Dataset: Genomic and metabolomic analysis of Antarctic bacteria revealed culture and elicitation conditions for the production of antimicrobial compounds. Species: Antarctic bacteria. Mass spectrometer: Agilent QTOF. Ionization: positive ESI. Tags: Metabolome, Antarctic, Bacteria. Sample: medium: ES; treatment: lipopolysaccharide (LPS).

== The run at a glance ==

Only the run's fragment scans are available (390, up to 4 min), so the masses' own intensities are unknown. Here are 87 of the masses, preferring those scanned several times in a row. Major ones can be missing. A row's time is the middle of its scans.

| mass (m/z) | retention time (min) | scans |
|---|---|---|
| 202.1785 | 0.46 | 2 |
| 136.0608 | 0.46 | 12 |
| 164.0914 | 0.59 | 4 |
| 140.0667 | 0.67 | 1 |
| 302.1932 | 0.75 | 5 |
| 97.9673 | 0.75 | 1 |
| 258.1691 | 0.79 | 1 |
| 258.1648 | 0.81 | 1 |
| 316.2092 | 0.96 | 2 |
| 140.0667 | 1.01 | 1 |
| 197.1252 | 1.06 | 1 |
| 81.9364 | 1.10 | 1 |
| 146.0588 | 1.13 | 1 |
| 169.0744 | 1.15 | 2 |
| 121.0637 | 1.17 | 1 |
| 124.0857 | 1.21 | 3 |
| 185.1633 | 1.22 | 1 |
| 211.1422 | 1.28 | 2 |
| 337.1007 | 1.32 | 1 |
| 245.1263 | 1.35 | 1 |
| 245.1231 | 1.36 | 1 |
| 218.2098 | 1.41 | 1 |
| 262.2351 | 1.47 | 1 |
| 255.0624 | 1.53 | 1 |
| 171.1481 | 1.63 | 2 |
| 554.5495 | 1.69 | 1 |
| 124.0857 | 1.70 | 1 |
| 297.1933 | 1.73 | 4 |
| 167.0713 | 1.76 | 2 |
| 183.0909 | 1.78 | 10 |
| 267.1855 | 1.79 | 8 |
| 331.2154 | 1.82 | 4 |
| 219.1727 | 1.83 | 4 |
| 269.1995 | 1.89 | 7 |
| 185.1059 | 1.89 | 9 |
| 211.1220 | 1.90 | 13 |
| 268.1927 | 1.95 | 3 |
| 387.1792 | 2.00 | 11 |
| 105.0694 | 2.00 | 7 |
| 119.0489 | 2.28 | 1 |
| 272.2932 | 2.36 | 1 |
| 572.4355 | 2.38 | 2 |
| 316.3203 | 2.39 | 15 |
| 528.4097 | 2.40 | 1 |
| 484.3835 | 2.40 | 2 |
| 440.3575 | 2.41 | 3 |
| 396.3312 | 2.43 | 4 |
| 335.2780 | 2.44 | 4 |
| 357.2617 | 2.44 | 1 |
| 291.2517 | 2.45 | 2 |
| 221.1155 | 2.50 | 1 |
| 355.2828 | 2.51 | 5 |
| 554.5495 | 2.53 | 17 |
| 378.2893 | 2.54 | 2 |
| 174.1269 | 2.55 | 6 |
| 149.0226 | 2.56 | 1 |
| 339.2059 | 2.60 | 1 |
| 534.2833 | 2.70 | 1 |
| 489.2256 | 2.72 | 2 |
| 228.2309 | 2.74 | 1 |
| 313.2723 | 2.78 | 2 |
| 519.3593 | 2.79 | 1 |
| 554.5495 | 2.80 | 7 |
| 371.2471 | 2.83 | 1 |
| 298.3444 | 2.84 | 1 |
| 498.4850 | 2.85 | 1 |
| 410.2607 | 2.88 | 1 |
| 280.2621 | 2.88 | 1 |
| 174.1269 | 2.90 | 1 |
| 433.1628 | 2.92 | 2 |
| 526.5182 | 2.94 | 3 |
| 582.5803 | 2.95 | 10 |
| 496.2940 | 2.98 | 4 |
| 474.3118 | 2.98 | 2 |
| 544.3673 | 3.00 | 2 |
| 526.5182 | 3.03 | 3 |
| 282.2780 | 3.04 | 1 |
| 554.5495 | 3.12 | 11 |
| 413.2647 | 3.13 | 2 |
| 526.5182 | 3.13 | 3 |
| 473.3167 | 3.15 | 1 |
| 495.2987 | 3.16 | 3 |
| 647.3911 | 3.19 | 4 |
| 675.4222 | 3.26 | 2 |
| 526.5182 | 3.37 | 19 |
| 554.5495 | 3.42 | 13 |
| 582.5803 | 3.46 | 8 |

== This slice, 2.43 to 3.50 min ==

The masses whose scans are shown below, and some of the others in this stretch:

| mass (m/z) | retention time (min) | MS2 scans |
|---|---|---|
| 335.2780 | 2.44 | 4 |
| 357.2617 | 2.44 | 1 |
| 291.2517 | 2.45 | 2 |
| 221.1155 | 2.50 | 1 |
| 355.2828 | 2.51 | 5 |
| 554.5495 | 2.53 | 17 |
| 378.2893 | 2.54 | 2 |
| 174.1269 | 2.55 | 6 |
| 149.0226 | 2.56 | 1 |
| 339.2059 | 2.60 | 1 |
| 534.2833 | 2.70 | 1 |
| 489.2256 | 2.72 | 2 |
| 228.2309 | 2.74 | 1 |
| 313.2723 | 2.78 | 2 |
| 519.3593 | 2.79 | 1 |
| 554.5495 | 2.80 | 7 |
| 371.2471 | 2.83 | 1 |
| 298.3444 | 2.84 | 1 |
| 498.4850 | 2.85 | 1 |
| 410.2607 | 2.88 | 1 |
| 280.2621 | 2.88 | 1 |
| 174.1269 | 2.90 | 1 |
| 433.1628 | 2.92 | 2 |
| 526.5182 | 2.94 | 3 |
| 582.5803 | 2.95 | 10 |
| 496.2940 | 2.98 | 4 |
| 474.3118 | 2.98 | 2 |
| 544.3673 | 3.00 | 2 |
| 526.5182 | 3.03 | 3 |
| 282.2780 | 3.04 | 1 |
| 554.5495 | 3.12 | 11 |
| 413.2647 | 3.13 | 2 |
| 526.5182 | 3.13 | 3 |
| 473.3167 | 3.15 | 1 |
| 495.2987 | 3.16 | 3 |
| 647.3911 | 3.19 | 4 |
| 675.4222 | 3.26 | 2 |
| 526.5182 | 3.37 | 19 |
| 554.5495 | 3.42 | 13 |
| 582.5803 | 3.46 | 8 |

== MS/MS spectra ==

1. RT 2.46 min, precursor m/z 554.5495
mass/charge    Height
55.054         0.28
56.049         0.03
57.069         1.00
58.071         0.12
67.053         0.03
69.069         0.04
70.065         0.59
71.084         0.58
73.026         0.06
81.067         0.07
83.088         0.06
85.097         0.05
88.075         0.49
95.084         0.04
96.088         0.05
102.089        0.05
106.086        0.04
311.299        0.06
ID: Tentative composition C35H72NO3+. Estimated probability 0.88.
Peak formulas, by exact mass: 55.054 = C4H7+ | 57.069 = C4H9+ | 69.069 = C5H9+ | 71.084 = C5H11+

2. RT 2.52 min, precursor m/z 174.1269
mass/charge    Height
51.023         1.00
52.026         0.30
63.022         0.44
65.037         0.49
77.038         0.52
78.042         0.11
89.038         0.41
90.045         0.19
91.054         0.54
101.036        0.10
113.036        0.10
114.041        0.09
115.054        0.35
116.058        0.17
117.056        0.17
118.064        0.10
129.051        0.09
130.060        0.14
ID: Tentatively 2,2,4-Trimethyl-1,2-dihydroquinoline, CC1=CC(C)(C)Nc2ccccc21 (C12H15N, [M+H]+). Estimated probability 0.55.
Peak formulas, by exact mass: 51.023 = C4H3+ | 63.022 = C5H3+ | 65.037 = C5H5+ | 77.038 = C6H5+ | 89.038 = C7H5+ | 91.054 = C7H7+ | 115.054 = C9H7+ | 118.064 = C8H8N+
Ranked candidates for C12H15N [M+H]+: 2,2,4-Trimethyl-1,2-dihydroquinoline, CC1=CC(C)(C)Nc2ccccc21 (0.55) | something else (0.45)

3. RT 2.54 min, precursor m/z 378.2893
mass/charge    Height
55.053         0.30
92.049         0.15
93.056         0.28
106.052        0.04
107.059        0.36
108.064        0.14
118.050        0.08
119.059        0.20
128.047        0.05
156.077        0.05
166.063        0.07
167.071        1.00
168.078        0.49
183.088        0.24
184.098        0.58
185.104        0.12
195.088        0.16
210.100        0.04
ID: Low-mass fragments fit 118.050 C4H8NO3+, 55.053 C4H7+. Formula: undetermined. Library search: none.

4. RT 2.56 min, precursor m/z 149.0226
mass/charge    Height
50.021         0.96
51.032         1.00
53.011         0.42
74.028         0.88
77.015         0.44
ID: Tentative composition C8H5O3+. A better scan would help confirm this. Some main peaks are unassigned, so the spectrum may be mixed.

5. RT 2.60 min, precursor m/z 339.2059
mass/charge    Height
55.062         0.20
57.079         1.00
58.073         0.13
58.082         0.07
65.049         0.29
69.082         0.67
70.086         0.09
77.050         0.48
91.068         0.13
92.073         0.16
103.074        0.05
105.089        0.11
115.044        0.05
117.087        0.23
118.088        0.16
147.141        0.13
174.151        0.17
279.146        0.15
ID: Tentative composition C21H27N2O2+. A better scan would help confirm this. Some main peaks are unassigned, so the spectrum may be mixed.

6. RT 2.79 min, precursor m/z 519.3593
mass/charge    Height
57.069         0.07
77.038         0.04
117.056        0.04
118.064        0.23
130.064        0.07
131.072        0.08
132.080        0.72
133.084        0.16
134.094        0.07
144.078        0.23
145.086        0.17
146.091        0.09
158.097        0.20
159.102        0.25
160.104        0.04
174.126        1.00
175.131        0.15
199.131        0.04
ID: Low-mass fragments fit 158.097 C11H12N+, 57.069 C4H9+. Formula: undetermined. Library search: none.

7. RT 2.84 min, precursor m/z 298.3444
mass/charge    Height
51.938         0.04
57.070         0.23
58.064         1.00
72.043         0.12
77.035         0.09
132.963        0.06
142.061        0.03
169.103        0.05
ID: Composition C20H44N+; not identified further. Estimated probability 0.92. Likely class: Organonitrogen compounds. A better scan would help confirm this.
Peak formulas, by exact mass: 57.070 = C4H9+ | 58.064 = C3H8N+

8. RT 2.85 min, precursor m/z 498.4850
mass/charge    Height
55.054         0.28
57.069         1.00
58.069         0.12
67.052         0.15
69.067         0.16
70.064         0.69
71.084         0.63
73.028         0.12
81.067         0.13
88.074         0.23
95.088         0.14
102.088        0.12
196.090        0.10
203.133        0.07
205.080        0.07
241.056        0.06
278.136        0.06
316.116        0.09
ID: Candidate ion formulas, none certain: C31H64NO3+, score 0.77. If C31H64NO3+: assigned product ions: 73.028 C3H5O2+, 71.084 C5H11+, 70.064 C4H8N+, 57.069 C4H9+, 55.054 C4H7+. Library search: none.

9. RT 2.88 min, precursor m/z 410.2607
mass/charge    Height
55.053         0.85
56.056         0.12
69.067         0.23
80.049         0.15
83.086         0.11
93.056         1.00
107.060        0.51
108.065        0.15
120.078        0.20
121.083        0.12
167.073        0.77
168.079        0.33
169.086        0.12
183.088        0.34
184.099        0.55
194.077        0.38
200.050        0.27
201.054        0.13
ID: Tentative composition C25H36N3S+. Estimated probability 0.78.
Peak formulas, by exact mass: 55.053 = C4H7+ | 80.049 = C5H6N+ | 83.086 = C6H11+ | 107.060 = C6H7N2+ | 168.079 = C12H10N+

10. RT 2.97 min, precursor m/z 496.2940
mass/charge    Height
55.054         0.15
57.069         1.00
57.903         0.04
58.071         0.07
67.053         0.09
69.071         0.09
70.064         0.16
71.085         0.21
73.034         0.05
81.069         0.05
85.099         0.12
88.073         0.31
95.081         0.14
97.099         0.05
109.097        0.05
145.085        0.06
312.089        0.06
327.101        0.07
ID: Tentative composition C28H44NNaO3P+. This ion alone may not settle the call. Estimated probability 0.78.
Peak formulas, by exact mass: 55.054 = C4H7+ | 57.069 = C4H9+ | 69.071 = C5H9+ | 70.064 = C4H8N+ | 71.085 = C5H11+ | 81.069 = C6H9+ | 85.099 = C6H13+

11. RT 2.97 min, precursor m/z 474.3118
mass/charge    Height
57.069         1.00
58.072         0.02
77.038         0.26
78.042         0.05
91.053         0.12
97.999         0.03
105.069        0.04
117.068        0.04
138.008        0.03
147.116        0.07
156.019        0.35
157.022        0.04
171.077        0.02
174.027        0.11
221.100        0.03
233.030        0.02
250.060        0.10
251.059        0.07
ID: Tentative composition C28H45NO3P+. Estimated probability 0.79. Likely class: Benzene and substituted derivatives.
Peak formulas, by exact mass: 57.069 = C4H9+ | 77.038 = C6H5+ | 91.053 = C7H7+ | 147.116 = C11H15+ | 250.060 = C12H13NO3P+
Ranked candidates for C28H44NO3P [M+H]+: CC(C)(C)c1ccc(OP(N)(=O)Oc2ccc(C(C)(C)C)cc2C(C)(C)C)c(C(C)(C)C)c1 (in silico) (0.15) | something else (0.85)

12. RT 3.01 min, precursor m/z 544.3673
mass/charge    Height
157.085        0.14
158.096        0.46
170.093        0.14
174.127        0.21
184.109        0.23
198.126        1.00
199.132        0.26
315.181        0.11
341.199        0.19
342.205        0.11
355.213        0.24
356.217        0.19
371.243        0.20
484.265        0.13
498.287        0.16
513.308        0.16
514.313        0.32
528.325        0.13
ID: Tentative composition C38H46N3+. Estimated probability 0.68.
Peak formulas, by exact mass: 158.096 = C11H12N+ | 174.127 = C12H16N+ | 198.126 = C14H16N+ | 341.199 = C24H25N2+ | 355.213 = C25H27N2+
Ranked candidates for C38H45N3 [M+H]+: CC1=CC(C)(C)Nc2ccc(Cc3cc(Cc4ccc5c(c4)C(C)=CC(C)(C)N5)c4c(c3)C(C)=CC(C)(C)N4)cc21 (0.11) | CC1=CC(C)(C)Nc2ccc(C(C)(c3ccc4c(c3)C(C)=CC(C)(C)N4)c3ccc4c(c3)C(C)=CC(C)(C)N4)cc21 (in silico) (0.10) | something else (0.79)

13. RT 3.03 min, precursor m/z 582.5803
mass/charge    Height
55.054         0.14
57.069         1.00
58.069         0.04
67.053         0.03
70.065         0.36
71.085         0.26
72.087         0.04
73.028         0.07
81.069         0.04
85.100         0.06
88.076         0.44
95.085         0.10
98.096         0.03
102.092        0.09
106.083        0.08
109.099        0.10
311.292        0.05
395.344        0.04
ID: Candidate ion formulas, none certain: C37H76NO3+, score 0.72. If right, neutral C37H75NO3, [M+H]+. If C37H76NO3+: fragments: 311.292 C20H39O2+, 102.092 C5H12NO+, 95.085 C7H11+, 88.076 C4H10NO+, 85.100 C6H13+, 73.028 C3H5O2+, 71.085 C5H11+, 70.065 C4H8N+, 57.069 C4H9+, 55.054 C4H7+. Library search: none.

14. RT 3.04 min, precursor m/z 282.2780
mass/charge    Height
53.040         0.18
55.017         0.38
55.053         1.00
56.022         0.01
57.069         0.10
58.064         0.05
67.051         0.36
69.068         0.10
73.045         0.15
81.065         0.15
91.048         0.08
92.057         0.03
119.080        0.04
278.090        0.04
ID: Composition C18H36NO+; not identified further. A better scan would help confirm this. Estimated probability 0.94.
Peak formulas, by exact mass: 55.017 = C3H3O+ | 55.053 = C4H7+ | 57.069 = C4H9+ | 58.064 = C3H8N+ | 69.068 = C5H9+

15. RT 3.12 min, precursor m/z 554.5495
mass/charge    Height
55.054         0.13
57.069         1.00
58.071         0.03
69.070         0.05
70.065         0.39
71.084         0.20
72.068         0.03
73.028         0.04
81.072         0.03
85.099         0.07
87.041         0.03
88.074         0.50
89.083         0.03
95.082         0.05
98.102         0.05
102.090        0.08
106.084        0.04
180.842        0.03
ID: Tentative composition C35H72NO3+. Estimated probability 0.88.
Peak formulas, by exact mass: 55.054 = C4H7+ | 57.069 = C4H9+ | 69.070 = C5H9+

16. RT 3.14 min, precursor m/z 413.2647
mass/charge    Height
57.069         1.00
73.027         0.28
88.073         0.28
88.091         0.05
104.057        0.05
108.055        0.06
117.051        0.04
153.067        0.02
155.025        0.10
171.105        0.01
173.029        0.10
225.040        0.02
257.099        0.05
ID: Tentative composition C24H38NaO4+. Estimated probability 0.65.
Peak formulas, by exact mass: 57.069 = C4H9+ | 73.027 = C3H5O2+
Ranked candidates for C24H38O4 [M+Na]+: Bis(2-ethylhexyl) terephthalate, CCCCC(CC)COC(=O)c1ccc(C(=O)OCC(CC)CCCC)cc1 (0.10) | Dioctyl Phthalate, CCCCCCCCOC(=O)c1ccccc1C(=O)OCCCCCCCC (0.06) | Diisooctyl phthalate, CC(C)CCCCCOC(=O)c1ccccc1C(=O)OCCCCCC(C)C (0.05) | something else (0.79)

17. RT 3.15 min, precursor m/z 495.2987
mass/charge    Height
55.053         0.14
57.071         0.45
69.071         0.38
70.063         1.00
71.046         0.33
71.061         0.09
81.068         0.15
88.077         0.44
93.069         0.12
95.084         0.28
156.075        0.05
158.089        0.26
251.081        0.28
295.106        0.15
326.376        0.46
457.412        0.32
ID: Low-mass fragments fit 88.077 C4H10NO+, 71.061 C3H7N2+, 70.063 C4H8N+, 69.071 C5H9+, 57.071 C4H9+, 55.053 C4H7+. Commonly read as 70.063 (proline immonium), though other structures fit. Formula: undetermined. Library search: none.

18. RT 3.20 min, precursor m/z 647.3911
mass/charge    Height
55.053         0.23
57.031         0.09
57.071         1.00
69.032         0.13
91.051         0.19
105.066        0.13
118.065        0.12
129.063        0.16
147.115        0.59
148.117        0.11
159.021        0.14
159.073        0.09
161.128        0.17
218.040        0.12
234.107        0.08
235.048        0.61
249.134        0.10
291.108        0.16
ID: Low-mass fragments fit 57.071 C4H9+, 55.053 C4H7+. Formula: undetermined. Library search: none.

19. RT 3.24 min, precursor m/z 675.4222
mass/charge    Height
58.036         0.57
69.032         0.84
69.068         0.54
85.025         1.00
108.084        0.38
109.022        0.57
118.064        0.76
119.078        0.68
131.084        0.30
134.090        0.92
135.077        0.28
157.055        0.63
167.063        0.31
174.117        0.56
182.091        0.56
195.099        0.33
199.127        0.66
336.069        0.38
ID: Formula: undetermined. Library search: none.

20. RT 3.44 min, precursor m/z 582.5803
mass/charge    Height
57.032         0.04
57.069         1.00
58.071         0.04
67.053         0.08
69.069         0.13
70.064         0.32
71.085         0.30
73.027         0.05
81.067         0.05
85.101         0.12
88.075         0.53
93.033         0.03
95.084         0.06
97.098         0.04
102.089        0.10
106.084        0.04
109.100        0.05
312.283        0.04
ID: Candidate ion formulas, none certain: C37H76NO3+, score 0.77. If right, neutral C37H75NO3, [M+H]+. If C37H76NO3+: fragment formulas: 109.100 C8H13+, 95.084 C7H11+, 88.075 C4H10NO+, 85.101 C6H13+, 73.027 C3H5O2+, 71.085 C5H11+, 70.064 C4H8N+, 69.069 C5H9+, 67.053 C5H7+, 57.069 C4H9+. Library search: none.

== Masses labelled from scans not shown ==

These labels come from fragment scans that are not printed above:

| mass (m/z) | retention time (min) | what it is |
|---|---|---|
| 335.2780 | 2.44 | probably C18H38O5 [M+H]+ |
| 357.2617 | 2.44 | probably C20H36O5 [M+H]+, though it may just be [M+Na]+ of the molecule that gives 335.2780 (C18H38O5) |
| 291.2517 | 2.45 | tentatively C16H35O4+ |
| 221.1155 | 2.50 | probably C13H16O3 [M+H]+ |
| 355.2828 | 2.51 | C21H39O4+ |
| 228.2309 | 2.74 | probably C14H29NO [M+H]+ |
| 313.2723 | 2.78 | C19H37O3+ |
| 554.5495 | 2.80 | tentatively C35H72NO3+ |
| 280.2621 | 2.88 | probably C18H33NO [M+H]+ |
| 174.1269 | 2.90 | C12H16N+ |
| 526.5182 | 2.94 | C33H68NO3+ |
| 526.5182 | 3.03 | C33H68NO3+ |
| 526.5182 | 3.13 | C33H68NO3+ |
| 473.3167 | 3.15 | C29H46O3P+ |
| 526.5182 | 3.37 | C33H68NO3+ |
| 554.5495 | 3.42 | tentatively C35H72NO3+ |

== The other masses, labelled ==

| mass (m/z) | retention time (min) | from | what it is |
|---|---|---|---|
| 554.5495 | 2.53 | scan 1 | tentatively C35H72NO3+ |
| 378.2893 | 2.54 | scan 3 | unlabelled |
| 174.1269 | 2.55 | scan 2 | tentatively 2,2,4-Trimethyl-1,2-dihydroquinoline, C12H15N [M+H]+, usually a lab contaminant |
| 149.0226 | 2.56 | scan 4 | tentatively C8H5O3+ (the spectrum may be mixed) |
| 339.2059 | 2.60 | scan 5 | tentatively C21H27N2O2+ (the spectrum may be mixed) |
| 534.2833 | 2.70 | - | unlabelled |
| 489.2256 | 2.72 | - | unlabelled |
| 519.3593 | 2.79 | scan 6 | unlabelled |
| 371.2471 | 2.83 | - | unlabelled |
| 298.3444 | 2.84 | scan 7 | probably C20H44N+ |
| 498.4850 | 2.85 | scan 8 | unlabelled |
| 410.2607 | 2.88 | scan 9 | tentatively C25H36N3S+ |
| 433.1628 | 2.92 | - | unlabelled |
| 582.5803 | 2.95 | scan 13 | unlabelled |
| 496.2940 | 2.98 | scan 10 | tentatively C28H44NNaO3P+ |
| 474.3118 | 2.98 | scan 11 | tentatively C28H45NO3P+ |
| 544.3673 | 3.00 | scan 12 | tentatively C38H46N3+ |
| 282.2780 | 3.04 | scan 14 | probably C18H36NO+ |
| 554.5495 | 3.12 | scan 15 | tentatively C35H72NO3+ |
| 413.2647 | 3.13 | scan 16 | tentatively C24H38NaO4+ |
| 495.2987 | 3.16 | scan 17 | unlabelled |
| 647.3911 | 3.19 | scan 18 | unlabelled |
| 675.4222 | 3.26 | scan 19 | unlabelled |
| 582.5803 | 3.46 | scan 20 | unlabelled |